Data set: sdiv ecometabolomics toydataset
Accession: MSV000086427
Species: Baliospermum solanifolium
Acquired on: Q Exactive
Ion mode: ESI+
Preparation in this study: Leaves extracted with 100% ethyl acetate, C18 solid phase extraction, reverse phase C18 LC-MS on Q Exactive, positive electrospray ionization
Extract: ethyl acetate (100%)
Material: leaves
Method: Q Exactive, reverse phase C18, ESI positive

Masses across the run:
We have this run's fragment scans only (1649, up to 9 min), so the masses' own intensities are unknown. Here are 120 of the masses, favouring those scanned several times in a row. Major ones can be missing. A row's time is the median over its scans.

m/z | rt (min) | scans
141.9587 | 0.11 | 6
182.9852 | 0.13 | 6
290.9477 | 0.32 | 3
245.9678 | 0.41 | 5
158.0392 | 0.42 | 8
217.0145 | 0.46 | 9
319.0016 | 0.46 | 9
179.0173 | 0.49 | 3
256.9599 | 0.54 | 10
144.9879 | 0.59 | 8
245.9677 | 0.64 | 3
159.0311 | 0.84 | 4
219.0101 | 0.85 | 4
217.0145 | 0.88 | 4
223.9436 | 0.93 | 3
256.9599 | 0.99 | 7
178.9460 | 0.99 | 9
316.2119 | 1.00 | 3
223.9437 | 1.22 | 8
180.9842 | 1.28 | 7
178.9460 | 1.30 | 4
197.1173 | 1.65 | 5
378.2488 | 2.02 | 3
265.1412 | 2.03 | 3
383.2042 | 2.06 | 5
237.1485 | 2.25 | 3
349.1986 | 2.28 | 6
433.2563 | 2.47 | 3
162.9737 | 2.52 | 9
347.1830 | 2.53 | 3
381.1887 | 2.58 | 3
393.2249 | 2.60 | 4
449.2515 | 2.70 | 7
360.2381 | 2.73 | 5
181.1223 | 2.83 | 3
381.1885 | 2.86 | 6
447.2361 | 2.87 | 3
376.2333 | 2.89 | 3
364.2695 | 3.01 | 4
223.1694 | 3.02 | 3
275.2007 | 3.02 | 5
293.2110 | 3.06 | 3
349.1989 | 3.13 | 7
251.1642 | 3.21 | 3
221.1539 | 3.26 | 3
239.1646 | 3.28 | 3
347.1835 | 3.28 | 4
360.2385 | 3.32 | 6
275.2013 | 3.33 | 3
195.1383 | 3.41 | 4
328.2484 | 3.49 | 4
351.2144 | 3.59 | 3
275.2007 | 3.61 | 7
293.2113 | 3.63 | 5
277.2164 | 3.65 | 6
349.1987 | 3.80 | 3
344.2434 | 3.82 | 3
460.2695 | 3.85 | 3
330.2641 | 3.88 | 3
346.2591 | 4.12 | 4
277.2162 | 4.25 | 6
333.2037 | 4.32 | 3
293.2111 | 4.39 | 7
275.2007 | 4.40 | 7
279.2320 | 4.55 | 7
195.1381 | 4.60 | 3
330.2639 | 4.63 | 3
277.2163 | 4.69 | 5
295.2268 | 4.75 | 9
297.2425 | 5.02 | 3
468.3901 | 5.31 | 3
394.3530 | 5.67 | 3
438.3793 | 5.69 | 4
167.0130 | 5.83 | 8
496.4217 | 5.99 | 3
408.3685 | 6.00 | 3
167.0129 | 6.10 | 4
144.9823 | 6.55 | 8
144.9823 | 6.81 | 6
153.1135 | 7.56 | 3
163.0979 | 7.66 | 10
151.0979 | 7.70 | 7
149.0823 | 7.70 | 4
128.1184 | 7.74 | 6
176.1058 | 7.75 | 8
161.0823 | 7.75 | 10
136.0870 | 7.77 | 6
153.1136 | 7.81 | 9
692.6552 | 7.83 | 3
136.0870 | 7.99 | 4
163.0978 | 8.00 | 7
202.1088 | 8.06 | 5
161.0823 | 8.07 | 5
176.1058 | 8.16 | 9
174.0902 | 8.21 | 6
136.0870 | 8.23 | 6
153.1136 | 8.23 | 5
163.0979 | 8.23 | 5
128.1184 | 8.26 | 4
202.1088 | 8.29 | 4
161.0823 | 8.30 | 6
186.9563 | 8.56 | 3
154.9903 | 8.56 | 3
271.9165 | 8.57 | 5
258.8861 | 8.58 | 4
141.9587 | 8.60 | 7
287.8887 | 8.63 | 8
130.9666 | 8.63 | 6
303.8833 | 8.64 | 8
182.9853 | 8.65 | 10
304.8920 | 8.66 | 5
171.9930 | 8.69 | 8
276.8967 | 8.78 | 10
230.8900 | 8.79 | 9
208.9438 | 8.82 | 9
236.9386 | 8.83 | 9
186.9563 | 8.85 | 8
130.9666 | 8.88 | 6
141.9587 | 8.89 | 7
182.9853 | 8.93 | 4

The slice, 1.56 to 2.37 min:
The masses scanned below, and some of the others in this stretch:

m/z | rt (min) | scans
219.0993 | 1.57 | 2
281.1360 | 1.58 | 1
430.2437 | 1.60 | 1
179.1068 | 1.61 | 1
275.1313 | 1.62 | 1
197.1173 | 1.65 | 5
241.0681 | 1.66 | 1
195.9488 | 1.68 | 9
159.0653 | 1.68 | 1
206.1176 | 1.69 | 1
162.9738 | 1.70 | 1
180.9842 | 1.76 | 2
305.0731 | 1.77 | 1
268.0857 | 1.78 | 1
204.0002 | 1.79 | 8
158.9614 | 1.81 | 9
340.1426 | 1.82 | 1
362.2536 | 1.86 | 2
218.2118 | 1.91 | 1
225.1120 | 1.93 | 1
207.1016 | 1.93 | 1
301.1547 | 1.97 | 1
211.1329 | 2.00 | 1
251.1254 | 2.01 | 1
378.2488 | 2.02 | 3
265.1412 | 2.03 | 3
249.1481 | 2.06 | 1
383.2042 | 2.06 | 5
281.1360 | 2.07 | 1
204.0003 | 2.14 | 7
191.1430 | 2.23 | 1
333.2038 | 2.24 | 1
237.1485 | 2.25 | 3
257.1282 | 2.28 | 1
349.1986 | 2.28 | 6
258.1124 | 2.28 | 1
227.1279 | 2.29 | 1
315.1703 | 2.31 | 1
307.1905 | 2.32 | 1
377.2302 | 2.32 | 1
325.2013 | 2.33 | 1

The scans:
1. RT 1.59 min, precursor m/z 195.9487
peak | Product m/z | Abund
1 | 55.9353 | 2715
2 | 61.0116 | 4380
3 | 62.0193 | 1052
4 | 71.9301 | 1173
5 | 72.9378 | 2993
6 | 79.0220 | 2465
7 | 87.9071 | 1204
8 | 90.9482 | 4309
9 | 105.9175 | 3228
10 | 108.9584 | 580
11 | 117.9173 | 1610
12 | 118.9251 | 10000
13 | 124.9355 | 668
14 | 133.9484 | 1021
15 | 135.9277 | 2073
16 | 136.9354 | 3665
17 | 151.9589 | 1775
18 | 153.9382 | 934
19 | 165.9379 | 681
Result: Likely inorganic or metal-containing ion.

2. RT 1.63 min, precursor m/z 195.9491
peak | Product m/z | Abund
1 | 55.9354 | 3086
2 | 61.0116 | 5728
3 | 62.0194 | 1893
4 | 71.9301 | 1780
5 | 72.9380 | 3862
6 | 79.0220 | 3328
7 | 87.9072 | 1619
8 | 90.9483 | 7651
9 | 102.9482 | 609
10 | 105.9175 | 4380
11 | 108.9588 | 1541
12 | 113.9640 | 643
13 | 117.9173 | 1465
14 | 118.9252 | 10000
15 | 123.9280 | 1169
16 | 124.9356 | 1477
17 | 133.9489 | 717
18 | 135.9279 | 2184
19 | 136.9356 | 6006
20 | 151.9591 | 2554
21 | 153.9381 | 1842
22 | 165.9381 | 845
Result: Likely inorganic or metal-containing ion.

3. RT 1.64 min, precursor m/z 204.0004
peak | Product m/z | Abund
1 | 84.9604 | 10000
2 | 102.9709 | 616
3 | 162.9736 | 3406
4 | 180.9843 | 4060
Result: Likely inorganic or metal-containing ion.

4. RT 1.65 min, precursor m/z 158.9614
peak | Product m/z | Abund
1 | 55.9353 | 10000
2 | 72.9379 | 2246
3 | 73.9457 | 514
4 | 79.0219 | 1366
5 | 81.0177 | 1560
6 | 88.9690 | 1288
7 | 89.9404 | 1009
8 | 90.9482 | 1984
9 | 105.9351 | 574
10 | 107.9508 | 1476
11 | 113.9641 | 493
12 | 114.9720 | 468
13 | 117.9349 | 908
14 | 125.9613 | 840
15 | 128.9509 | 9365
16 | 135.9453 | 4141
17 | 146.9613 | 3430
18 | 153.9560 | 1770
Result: Likely salt cluster ion.

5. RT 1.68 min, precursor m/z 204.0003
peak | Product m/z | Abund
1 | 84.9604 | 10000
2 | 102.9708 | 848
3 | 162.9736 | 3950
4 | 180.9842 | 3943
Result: Likely inorganic or metal-containing ion.

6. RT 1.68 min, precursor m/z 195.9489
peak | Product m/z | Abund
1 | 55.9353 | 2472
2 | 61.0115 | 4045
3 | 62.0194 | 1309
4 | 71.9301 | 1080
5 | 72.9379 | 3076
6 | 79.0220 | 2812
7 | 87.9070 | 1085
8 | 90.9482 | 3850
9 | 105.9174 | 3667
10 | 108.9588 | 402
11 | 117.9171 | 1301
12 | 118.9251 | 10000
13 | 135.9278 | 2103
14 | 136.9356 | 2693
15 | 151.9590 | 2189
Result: Likely inorganic or metal-containing ion.

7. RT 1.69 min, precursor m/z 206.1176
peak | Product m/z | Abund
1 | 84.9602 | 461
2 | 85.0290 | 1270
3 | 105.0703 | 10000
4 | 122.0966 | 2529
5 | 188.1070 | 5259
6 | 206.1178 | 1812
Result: Likely formula C12H15NO2 ([M+H]+, ion C12H16NO2+).
Fragment ions:
- 206.1178 C12H16NO2+ (precursor)
- 188.1070 C12H14NO+ (loss of H2O)
- 122.0966 C8H12N+ (loss of C4H4O2)
- 105.0703 C8H9+ (loss of C4H7NO2)
- 85.0290 C4H5O2+ (loss of C8H11N)
Ranked candidates for C12H15NO2 [M+H]+:
- 47% 4-oxo-N-(2-phenylethyl)butanamide, O=CCCC(=O)NCCc1ccccc1
- 53% none of these

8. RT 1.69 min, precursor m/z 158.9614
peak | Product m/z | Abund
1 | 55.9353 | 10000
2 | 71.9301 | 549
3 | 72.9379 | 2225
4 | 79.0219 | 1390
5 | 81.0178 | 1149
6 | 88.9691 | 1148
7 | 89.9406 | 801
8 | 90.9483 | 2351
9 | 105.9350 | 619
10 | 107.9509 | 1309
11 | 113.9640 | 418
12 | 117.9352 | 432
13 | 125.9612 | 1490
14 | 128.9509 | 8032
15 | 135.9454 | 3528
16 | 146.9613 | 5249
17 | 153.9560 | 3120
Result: Likely salt cluster ion.

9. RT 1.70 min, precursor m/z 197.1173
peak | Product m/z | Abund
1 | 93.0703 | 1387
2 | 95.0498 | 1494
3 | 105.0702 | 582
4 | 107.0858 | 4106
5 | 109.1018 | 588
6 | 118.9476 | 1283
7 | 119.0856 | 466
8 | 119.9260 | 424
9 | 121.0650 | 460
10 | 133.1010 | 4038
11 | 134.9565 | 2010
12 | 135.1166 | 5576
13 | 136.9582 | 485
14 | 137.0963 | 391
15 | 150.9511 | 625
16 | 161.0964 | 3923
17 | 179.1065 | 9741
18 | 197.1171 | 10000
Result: Likely Loliolide, CC1(C)CC(O)CC2(C)OC(=O)C=C12 (C11H16O3, [M+H]+). Class: Benzofurans.
Fragment ions:
- 197.1171 C11H17O3+ (precursor)
- 179.1065 C11H15O2+ (loss of H2O)
- 161.0964 C11H13O+ (loss of 2 H2O)
- 137.0963 C9H13O+ (loss of C2H4O2)
- 135.1166 C10H15+ (loss of CH2O3)
- 133.1010 C10H13+ (loss of CH2O2 + H2O)
- 121.0650 C8H9O+ (loss of C3H8O2)
- 119.0856 C9H11+ (loss of C2H6O3)
- 109.1018 C8H13+ (loss of C3H4O3)
- 107.0858 C8H11+ (loss of C3H6O3)
- 105.0702 C8H9+ (loss of C3H8O3)
- 95.0498 C6H7O+ (loss of C5H10O2)
- 93.0703 C7H9+ (loss of C4H8O3)
Ranked candidates for C11H16O3 [M+H]+:
- 83% Loliolide, CC1(C)CC(O)CC2(C)OC(=O)C=C12
- 17% none of these

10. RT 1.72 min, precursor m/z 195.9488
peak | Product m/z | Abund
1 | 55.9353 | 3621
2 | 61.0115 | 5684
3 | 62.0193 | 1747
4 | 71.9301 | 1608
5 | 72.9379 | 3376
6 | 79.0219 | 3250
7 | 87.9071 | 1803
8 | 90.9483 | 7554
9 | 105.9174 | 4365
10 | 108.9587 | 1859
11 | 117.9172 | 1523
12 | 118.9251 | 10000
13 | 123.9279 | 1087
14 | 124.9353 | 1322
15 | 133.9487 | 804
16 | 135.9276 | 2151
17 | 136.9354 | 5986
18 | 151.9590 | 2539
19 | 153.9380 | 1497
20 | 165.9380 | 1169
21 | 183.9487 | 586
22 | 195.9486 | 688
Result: Likely inorganic or metal-containing ion.

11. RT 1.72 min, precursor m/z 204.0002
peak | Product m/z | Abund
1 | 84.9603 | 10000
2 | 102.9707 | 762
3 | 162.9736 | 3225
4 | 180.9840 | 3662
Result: Likely inorganic or metal-containing ion.

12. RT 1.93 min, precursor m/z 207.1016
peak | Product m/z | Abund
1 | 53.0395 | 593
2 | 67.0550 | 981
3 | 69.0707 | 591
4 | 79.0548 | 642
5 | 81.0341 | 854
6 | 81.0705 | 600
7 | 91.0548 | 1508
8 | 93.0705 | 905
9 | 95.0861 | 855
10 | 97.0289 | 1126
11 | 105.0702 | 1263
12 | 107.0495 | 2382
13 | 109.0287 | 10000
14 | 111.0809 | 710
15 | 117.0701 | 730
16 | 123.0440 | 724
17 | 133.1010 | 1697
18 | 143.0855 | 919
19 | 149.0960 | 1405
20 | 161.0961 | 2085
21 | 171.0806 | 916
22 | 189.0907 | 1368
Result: Ion formula C12H15O3+; adduct and structure open.
Fragment ions:
- 189.0907 C12H13O2+ (loss of H2O)
- 171.0806 C12H11O+ (loss of 2 H2O)
- 161.0961 C11H13O+ (loss of CH2O2)
- 149.0960 C10H13O+ (loss of C2H2O2)
- 143.0855 C11H11+ (loss of CH2O2 + H2O)
- 133.1010 C10H13+ (loss of C2H2O3)
- 123.0440 C7H7O2+ (loss of C5H8O)
- 117.0701 C9H9+ (loss of C3H6O3)
- 111.0809 C7H11O+ (loss of C5H4O2)
- 109.0287 C6H5O2+ (loss of C6H10O)
- 107.0495 C7H7O+ (loss of C5H8O2)
- 105.0702 C8H9+ (loss of C4H6O3)
- 97.0289 C5H5O2+ (loss of C7H10O)
- 95.0861 C7H11+ (loss of C5H4O3)
- 93.0705 C7H9+ (loss of C5H6O3)
- 91.0548 C7H7+ (loss of C5H8O3)
- 81.0705 C6H9+ (loss of C6H6O3)
- 81.0341 C5H5O+ (loss of C7H10O2)
- 79.0548 C6H7+ (loss of C6H8O3)
- 69.0707 C5H9+ (loss of C7H6O3)
- 67.0550 C5H7+ (loss of C7H8O3)
- 53.0395 C4H5+ (loss of C8H10O3)

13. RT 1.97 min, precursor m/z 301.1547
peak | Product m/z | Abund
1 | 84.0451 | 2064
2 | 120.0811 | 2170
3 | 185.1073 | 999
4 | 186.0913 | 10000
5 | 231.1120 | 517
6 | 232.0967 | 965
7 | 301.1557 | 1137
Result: Ion formula C17H21N2O3+; adduct and structure open.
Fragment ions:
- 301.1557 C17H21N2O3+ (precursor)
- 232.0967 C13H14NO3+ (loss of C4H7N)
- 186.0913 C12H12NO+ (loss of C5H9NO2)
- 185.1073 C12H13N2+ (loss of C5H8O3)
- 120.0811 C8H10N+ (loss of C9H11NO3)
- 84.0451 C4H6NO+

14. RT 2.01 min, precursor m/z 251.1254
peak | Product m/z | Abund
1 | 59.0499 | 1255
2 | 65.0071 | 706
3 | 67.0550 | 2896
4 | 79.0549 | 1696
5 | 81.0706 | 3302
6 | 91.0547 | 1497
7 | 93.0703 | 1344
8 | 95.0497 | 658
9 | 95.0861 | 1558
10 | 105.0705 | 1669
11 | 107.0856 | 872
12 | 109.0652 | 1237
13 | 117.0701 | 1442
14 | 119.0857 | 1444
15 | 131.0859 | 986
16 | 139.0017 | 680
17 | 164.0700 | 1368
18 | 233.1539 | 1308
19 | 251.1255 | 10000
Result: Likely formula C12H20O4 ([M+Na]+, ion C12H20NaO4+). This ion alone may not settle the call.
Fragment ions:
- 251.1255 C12H20NaO4+ (precursor)
- 131.0859 C10H11+
- 119.0857 C9H11+
- 117.0701 C9H9+
- 109.0652 C7H9O+ (loss of C5H11NaO3)
- 107.0856 C8H11+ (loss of C4H9NaO4)
- 105.0705 C8H9+
- 95.0861 C7H11+ (loss of C5H9NaO4)
- 95.0497 C6H7O+ (loss of C6H13NaO3)
- 93.0703 C7H9+ (loss of C5H11NaO4)
- 91.0547 C7H7+
- 81.0706 C6H9+ (loss of C6H11NaO4)
- 79.0549 C6H7+ (loss of C6H13NaO4)
- 67.0550 C5H7+ (loss of C7H13NaO4)
- 59.0499 C3H7O+ (loss of C9H13NaO3)

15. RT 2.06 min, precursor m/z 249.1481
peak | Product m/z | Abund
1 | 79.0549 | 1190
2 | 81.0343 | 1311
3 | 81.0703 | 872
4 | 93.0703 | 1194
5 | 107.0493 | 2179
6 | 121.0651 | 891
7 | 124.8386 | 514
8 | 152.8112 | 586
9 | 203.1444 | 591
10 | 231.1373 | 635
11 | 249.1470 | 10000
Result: Neutral losses: H2O to 231.1373. Small ions: 121.0651 C8H9O+, 107.0493 C7H7O+, 93.0703 C7H9+, 81.0703 C6H9+, 79.0549 C6H7+.

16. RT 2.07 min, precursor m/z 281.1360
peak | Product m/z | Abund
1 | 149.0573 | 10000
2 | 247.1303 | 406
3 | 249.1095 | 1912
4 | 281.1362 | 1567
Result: Ion formula C13H22NaO5+; adduct and structure open. This ion alone may not settle the call.
Fragment ions:
- 281.1362 C13H22NaO5+ (precursor)
- 149.0573 C7H10NaO2+ (loss of C6H12O3)

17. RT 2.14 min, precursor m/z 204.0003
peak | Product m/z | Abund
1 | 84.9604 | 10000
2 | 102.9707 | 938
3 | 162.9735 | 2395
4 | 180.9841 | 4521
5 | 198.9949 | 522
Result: Likely inorganic or metal-containing ion.

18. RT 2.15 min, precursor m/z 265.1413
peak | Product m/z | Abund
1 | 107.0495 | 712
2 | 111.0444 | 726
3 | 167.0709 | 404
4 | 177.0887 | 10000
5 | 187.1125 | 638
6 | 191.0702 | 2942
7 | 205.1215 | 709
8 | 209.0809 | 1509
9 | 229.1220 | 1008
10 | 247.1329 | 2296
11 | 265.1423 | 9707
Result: Best ion formula, uncertain: C13H22NaO4+. This scan alone may not settle the call.
Fragment ions:
- 265.1423 C13H22NaO4+ (precursor)
- 187.1125 C13H15O+
- 177.0887 C9H14NaO2+ (loss of C4H8O2)
- 167.0709 C9H11O3+
- 111.0444 C6H7O2+ (loss of C7H15NaO2)
- 107.0495 C7H7O+

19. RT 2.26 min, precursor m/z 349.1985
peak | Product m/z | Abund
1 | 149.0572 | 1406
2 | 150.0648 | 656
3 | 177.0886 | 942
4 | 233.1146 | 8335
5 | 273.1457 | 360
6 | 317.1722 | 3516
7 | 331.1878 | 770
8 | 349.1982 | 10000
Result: Best ion formula, uncertain: C18H30NaO5+.
Fragment ions:
- 349.1982 C18H30NaO5+ (precursor)
- 233.1146 C12H18NaO3+ (loss of C6H12O2)
- 177.0886 C9H14NaO2+ (loss of C9H16O3)
- 149.0572 C7H10NaO2+
Ranked candidates for C18H30O5 [M+Na]+:
- 6% CCC=C(C)C=CCCCC1(OC)CC(C)C(CC(=O)O)OO1
- 4% CCC=CC=CCCCC1(OC)CCC(C(C)C(=O)OC)OO1
- 90% none of these

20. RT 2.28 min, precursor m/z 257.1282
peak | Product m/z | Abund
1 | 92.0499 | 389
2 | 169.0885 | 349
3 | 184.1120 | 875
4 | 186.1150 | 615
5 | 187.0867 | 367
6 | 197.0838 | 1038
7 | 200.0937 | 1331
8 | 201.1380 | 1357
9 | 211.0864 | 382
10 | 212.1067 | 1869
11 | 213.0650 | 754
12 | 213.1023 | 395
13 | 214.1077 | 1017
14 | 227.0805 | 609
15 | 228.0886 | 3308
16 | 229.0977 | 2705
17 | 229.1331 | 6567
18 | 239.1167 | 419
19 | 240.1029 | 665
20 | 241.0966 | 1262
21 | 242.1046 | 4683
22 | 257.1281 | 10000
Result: Ion formula C15H17N2O2+; adduct and structure open.

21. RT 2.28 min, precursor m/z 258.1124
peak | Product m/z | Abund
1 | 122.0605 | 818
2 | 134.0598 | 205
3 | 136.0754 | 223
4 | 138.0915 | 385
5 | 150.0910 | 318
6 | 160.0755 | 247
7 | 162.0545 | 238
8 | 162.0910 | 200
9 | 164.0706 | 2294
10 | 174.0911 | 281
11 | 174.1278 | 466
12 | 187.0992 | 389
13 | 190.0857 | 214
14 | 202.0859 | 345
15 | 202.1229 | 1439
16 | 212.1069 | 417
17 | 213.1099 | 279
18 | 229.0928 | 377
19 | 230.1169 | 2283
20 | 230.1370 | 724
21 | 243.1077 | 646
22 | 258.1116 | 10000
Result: Neutral losses: CO to 230.1169, CH2O2 to 212.1069. Small ions: 138.0915 C8H12NO+, 122.0605 C7H8NO+.

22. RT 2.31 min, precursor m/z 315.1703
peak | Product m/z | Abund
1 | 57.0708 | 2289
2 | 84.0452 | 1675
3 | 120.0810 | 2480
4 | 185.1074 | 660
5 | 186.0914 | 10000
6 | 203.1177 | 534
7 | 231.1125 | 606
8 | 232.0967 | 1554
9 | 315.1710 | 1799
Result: Likely formula C18H22N2O3 ([M+H]+, ion C18H23N2O3+).
Fragment ions:
- 315.1710 C18H23N2O3+ (precursor)
- 232.0967 C13H14NO3+ (loss of C5H9N)
- 203.1177 C12H15N2O+ (loss of C6H8O2)
- 186.0914 C12H12NO+ (loss of C6H11NO2)
- 185.1074 C12H13N2+ (loss of C6H10O3)
- 120.0810 C8H10N+ (loss of C10H13NO3)
- 84.0452 C4H6NO+
- 57.0708 C4H9+

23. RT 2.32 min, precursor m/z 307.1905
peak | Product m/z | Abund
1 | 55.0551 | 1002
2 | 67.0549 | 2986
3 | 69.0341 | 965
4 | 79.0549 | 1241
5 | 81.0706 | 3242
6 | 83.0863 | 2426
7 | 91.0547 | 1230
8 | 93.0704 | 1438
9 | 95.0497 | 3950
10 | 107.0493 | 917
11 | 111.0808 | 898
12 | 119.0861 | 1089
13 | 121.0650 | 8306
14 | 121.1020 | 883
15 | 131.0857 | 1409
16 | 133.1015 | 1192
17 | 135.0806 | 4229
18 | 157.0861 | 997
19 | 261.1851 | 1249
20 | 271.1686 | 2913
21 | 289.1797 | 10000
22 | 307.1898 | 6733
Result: Ion formula C18H27O4+; adduct and structure open.
Fragment ions:
- 307.1898 C18H27O4+ (precursor)
- 289.1797 C18H25O3+ (loss of H2O)
- 261.1851 C17H25O2+ (loss of CH2O2)
- 157.0861 C8H13O3+ (loss of C10H14O)
- 135.0806 C9H11O+ (loss of C9H16O3)
- 133.1015 C10H13+ (loss of C8H14O4)
- 131.0857 C10H11+ (loss of C8H16O4)
- 121.1020 C9H13+ (loss of C9H14O4)
- 121.0650 C8H9O+ (loss of C10H18O3)
- 119.0861 C9H11+ (loss of C9H16O4)
- 111.0808 C7H11O+ (loss of C11H16O3)
- 107.0493 C7H7O+
- 95.0497 C6H7O+
- 93.0704 C7H9+
- 91.0547 C7H7+
- 83.0863 C6H11+
- 81.0706 C6H9+
- 79.0549 C6H7+
- 69.0341 C4H5O+
- 67.0549 C5H7+
- 55.0551 C4H7+

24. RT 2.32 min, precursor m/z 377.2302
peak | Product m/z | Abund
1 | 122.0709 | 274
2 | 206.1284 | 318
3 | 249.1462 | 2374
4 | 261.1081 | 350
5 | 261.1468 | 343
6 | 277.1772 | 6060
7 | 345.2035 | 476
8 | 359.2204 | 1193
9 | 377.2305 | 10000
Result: Best ion formula, uncertain: C20H34NaO5+.

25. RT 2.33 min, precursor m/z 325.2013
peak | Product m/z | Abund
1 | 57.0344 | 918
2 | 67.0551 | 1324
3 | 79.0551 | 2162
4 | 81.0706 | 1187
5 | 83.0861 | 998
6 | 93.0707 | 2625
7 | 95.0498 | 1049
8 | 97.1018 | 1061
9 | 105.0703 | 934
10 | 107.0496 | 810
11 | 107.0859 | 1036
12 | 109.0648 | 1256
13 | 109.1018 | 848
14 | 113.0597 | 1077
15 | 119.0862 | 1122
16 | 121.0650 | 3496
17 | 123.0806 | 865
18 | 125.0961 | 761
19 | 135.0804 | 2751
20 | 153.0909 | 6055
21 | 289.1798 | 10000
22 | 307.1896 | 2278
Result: Ion formula C18H29O5+; adduct and structure open.
Fragment ions:
- 289.1798 C18H25O3+ (loss of 2 H2O)
- 153.0909 C9H13O2+ (loss of C9H16O3)
- 135.0804 C9H11O+ (loss of C9H18O4)
- 125.0961 C8H13O+
- 123.0806 C8H11O+
- 121.0650 C8H9O+
- 119.0862 C9H11+
- 113.0597 C6H9O2+
- 109.1018 C8H13+
- 109.0648 C7H9O+
- 107.0859 C8H11+
- 107.0496 C7H7O+
- 105.0703 C8H9+
- 97.1018 C7H13+
- 95.0498 C6H7O+
- 93.0707 C7H9+
- 83.0861 C6H11+
- 81.0706 C6H9+
- 79.0551 C6H7+
- 67.0551 C5H7+
- 57.0344 C3H5O+

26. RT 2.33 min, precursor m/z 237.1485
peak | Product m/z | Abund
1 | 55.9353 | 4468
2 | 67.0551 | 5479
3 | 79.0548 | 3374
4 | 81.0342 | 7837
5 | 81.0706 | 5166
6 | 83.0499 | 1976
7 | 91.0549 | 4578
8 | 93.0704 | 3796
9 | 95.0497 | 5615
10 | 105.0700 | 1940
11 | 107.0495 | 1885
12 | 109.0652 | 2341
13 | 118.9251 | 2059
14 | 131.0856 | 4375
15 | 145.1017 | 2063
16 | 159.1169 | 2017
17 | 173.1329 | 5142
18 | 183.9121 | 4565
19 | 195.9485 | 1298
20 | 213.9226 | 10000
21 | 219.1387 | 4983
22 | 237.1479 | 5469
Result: Best ion formula, uncertain: C14H21O3+.
Fragment ions:
- 237.1479 C14H21O3+ (precursor)
- 219.1387 C14H19O2+ (loss of H2O)
- 173.1329 C13H17+ (loss of CH2O2 + H2O)
- 159.1169 C12H15+ (loss of C2H6O3)
- 145.1017 C11H13+ (loss of C3H8O3)
- 131.0856 C10H11+ (loss of C4H10O3)
- 109.0652 C7H9O+ (loss of C7H12O2)
- 107.0495 C7H7O+ (loss of C7H14O2)
- 105.0700 C8H9+ (loss of C6H12O3)
- 95.0497 C6H7O+ (loss of C8H14O2)
- 93.0704 C7H9+ (loss of C7H12O3)
- 91.0549 C7H7+ (loss of C7H14O3)
- 83.0499 C5H7O+ (loss of C9H14O2)
- 81.0706 C6H9+ (loss of C8H12O3)
- 81.0342 C5H5O+ (loss of C9H16O2)
- 79.0548 C6H7+ (loss of C8H14O3)
- 67.0551 C5H7+ (loss of C9H14O3)

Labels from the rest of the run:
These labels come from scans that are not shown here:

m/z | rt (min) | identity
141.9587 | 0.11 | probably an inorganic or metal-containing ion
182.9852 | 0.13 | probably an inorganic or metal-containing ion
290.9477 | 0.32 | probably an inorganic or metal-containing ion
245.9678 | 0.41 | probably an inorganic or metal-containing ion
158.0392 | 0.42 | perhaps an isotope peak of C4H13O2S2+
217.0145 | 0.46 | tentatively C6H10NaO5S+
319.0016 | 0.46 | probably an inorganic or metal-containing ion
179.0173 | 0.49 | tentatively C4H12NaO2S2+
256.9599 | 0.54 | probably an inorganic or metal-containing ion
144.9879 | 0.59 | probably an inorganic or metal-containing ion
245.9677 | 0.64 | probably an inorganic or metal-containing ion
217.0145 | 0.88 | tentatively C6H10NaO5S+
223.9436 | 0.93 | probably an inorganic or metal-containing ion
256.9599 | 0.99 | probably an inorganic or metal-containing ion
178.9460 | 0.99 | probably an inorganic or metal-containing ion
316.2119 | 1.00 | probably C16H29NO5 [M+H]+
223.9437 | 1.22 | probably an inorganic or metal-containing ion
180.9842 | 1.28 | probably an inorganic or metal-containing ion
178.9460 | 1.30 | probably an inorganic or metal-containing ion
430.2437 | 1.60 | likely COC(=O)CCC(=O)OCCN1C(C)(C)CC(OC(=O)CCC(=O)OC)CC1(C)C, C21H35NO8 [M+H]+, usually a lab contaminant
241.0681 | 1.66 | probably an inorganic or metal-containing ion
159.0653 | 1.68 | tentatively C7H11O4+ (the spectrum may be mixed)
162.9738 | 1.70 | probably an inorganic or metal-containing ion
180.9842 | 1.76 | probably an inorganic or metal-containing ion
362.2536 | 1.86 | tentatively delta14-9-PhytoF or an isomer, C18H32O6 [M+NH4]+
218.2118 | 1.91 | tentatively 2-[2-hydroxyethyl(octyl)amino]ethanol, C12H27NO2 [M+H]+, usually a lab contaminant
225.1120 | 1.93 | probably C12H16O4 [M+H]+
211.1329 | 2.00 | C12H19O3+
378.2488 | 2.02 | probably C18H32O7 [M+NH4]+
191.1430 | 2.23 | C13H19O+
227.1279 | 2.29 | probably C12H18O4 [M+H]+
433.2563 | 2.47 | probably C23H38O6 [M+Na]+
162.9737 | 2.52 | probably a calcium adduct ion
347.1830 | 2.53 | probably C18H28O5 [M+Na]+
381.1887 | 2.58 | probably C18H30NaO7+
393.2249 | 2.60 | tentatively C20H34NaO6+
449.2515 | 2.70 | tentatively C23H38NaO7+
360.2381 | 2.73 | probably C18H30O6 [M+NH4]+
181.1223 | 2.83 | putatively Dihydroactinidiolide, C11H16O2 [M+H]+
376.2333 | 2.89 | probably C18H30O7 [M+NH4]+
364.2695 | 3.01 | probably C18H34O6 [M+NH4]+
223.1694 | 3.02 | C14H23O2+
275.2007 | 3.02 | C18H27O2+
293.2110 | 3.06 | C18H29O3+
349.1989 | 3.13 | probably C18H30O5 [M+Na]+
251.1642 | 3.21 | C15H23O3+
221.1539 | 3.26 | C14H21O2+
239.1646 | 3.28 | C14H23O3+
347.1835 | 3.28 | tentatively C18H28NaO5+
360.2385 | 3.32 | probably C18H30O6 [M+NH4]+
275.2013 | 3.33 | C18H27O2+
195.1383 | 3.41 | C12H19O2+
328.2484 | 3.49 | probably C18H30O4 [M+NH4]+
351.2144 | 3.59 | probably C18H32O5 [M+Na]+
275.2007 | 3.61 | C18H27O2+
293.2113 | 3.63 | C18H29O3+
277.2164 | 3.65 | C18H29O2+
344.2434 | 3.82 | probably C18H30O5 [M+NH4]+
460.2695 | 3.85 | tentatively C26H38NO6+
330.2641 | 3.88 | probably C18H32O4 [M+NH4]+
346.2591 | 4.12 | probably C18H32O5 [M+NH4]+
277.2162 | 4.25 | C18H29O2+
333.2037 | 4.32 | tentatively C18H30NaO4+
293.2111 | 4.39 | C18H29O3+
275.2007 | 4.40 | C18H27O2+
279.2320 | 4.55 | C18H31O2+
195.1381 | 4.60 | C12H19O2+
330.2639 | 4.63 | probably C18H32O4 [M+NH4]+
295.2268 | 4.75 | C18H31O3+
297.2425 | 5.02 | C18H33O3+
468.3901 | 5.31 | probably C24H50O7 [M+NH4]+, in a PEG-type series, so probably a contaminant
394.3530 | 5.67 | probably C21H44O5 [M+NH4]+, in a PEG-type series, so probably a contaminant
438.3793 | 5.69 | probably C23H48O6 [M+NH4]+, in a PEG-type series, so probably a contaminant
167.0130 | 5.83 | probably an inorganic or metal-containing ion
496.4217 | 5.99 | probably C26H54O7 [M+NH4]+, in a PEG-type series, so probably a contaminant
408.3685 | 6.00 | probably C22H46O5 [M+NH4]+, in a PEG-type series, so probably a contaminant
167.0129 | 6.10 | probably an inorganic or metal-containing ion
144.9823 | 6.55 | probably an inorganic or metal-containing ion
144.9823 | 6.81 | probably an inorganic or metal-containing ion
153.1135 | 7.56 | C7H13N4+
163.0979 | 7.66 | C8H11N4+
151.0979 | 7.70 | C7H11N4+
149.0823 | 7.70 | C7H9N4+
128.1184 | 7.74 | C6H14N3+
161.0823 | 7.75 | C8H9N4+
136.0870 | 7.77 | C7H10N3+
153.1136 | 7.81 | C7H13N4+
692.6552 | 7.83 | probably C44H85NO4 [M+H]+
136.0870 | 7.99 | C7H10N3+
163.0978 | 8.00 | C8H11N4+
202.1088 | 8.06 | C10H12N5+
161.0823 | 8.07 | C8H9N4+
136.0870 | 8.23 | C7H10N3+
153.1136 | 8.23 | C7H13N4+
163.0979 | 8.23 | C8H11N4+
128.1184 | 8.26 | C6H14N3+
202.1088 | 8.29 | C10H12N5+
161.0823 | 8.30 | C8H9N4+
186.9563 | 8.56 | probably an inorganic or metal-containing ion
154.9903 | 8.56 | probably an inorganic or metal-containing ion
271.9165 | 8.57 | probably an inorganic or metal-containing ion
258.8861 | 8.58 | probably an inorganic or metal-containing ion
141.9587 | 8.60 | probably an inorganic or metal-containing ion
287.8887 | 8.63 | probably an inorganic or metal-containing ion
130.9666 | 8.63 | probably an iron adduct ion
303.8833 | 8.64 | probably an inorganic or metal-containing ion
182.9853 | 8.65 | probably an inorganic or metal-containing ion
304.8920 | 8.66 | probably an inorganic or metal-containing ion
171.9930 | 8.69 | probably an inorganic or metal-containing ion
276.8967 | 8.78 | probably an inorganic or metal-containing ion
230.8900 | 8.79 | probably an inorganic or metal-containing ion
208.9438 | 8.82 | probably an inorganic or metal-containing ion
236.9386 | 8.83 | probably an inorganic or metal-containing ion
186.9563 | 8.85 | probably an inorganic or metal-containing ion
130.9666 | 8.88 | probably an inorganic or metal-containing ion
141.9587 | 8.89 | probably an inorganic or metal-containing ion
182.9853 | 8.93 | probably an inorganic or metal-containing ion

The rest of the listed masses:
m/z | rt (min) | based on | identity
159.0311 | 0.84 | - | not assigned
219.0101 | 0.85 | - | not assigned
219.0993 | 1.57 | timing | probably [M+Na]+ of the molecule that gives 197.1173 (likely Loliolide)
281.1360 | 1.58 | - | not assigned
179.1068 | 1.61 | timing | probably [M+H-H2O]+ of the molecule that gives 197.1173 (likely Loliolide)
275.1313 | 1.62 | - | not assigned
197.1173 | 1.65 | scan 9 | likely Loliolide, C11H16O3 [M+H]+
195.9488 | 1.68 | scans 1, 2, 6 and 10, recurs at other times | probably an inorganic or metal-containing ion (perhaps background, or a peak's tail)
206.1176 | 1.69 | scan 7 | probably C12H15NO2 [M+H]+
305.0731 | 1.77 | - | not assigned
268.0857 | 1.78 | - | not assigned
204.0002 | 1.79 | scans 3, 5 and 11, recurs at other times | probably an inorganic or metal-containing ion (perhaps background, or a peak's tail)
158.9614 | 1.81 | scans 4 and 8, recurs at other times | probably a salt cluster ion (perhaps background, or a peak's tail)
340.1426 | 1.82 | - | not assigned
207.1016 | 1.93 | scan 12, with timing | probably [M+H-H2O]+ of the molecule that gives 225.1120 (C12H16O4)
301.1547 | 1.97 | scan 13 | C17H21N2O3+
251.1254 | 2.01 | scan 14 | probably C12H20O4 [M+Na]+
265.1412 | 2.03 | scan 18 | tentatively C13H22NaO4+
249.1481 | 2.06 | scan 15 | not assigned
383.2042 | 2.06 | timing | probably [M+Na]+ of the molecule that gives 378.2488 (C18H32O7)
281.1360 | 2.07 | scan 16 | probably C13H22NaO5+
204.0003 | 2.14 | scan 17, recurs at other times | probably an inorganic or metal-containing ion (perhaps background, or a peak's tail)
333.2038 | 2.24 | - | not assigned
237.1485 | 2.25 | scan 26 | tentatively C14H21O3+
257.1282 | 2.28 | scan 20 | probably C15H17N2O2+
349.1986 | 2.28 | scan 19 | tentatively C18H30NaO5+
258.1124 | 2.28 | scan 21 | not assigned
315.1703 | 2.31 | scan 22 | probably C18H22N2O3 [M+H]+
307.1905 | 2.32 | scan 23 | C18H27O4+
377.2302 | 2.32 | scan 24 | tentatively C20H34NaO5+
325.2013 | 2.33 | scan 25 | C18H29O5+
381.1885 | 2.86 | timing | probably [M+Na]+ of the molecule that gives 376.2333 (C18H30O7)
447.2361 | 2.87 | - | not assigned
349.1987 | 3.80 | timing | probably [M+Na]+ of the molecule that gives 344.2434 (C18H30O5)
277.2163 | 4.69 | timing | probably [M+H-2H2O]+ of the molecule that gives 330.2639 (C18H32O4)
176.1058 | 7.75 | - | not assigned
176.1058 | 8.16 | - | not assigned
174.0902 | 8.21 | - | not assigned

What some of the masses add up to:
- At 1.65 min, 3 masses probably come from one molecule, likely Loliolide (C11H16O3): 197.1173 [M+H]+, 219.0993 [M+Na]+ and 179.1068 [M+H-H2O]+.
- At 1.93 min, 2 masses probably come from one molecule, C12H16O4: 225.1120 [M+H]+ and 207.1016 [M+H-H2O]+.
- At 2.02 min, 2 masses probably come from one molecule, C18H32O7: 378.2488 [M+NH4]+ and 383.2042 [M+Na]+.
- At 2.89 min, 2 masses probably come from one molecule, C18H30O7: 376.2333 [M+NH4]+ and 381.1885 [M+Na]+.
- At 3.82 min, 2 masses probably come from one molecule, C18H30O5: 344.2434 [M+NH4]+ and 349.1987 [M+Na]+.
- At 4.63 min, 2 masses probably come from one molecule, C18H32O4: 330.2639 [M+NH4]+ and 277.2163 [M+H-2H2O]+.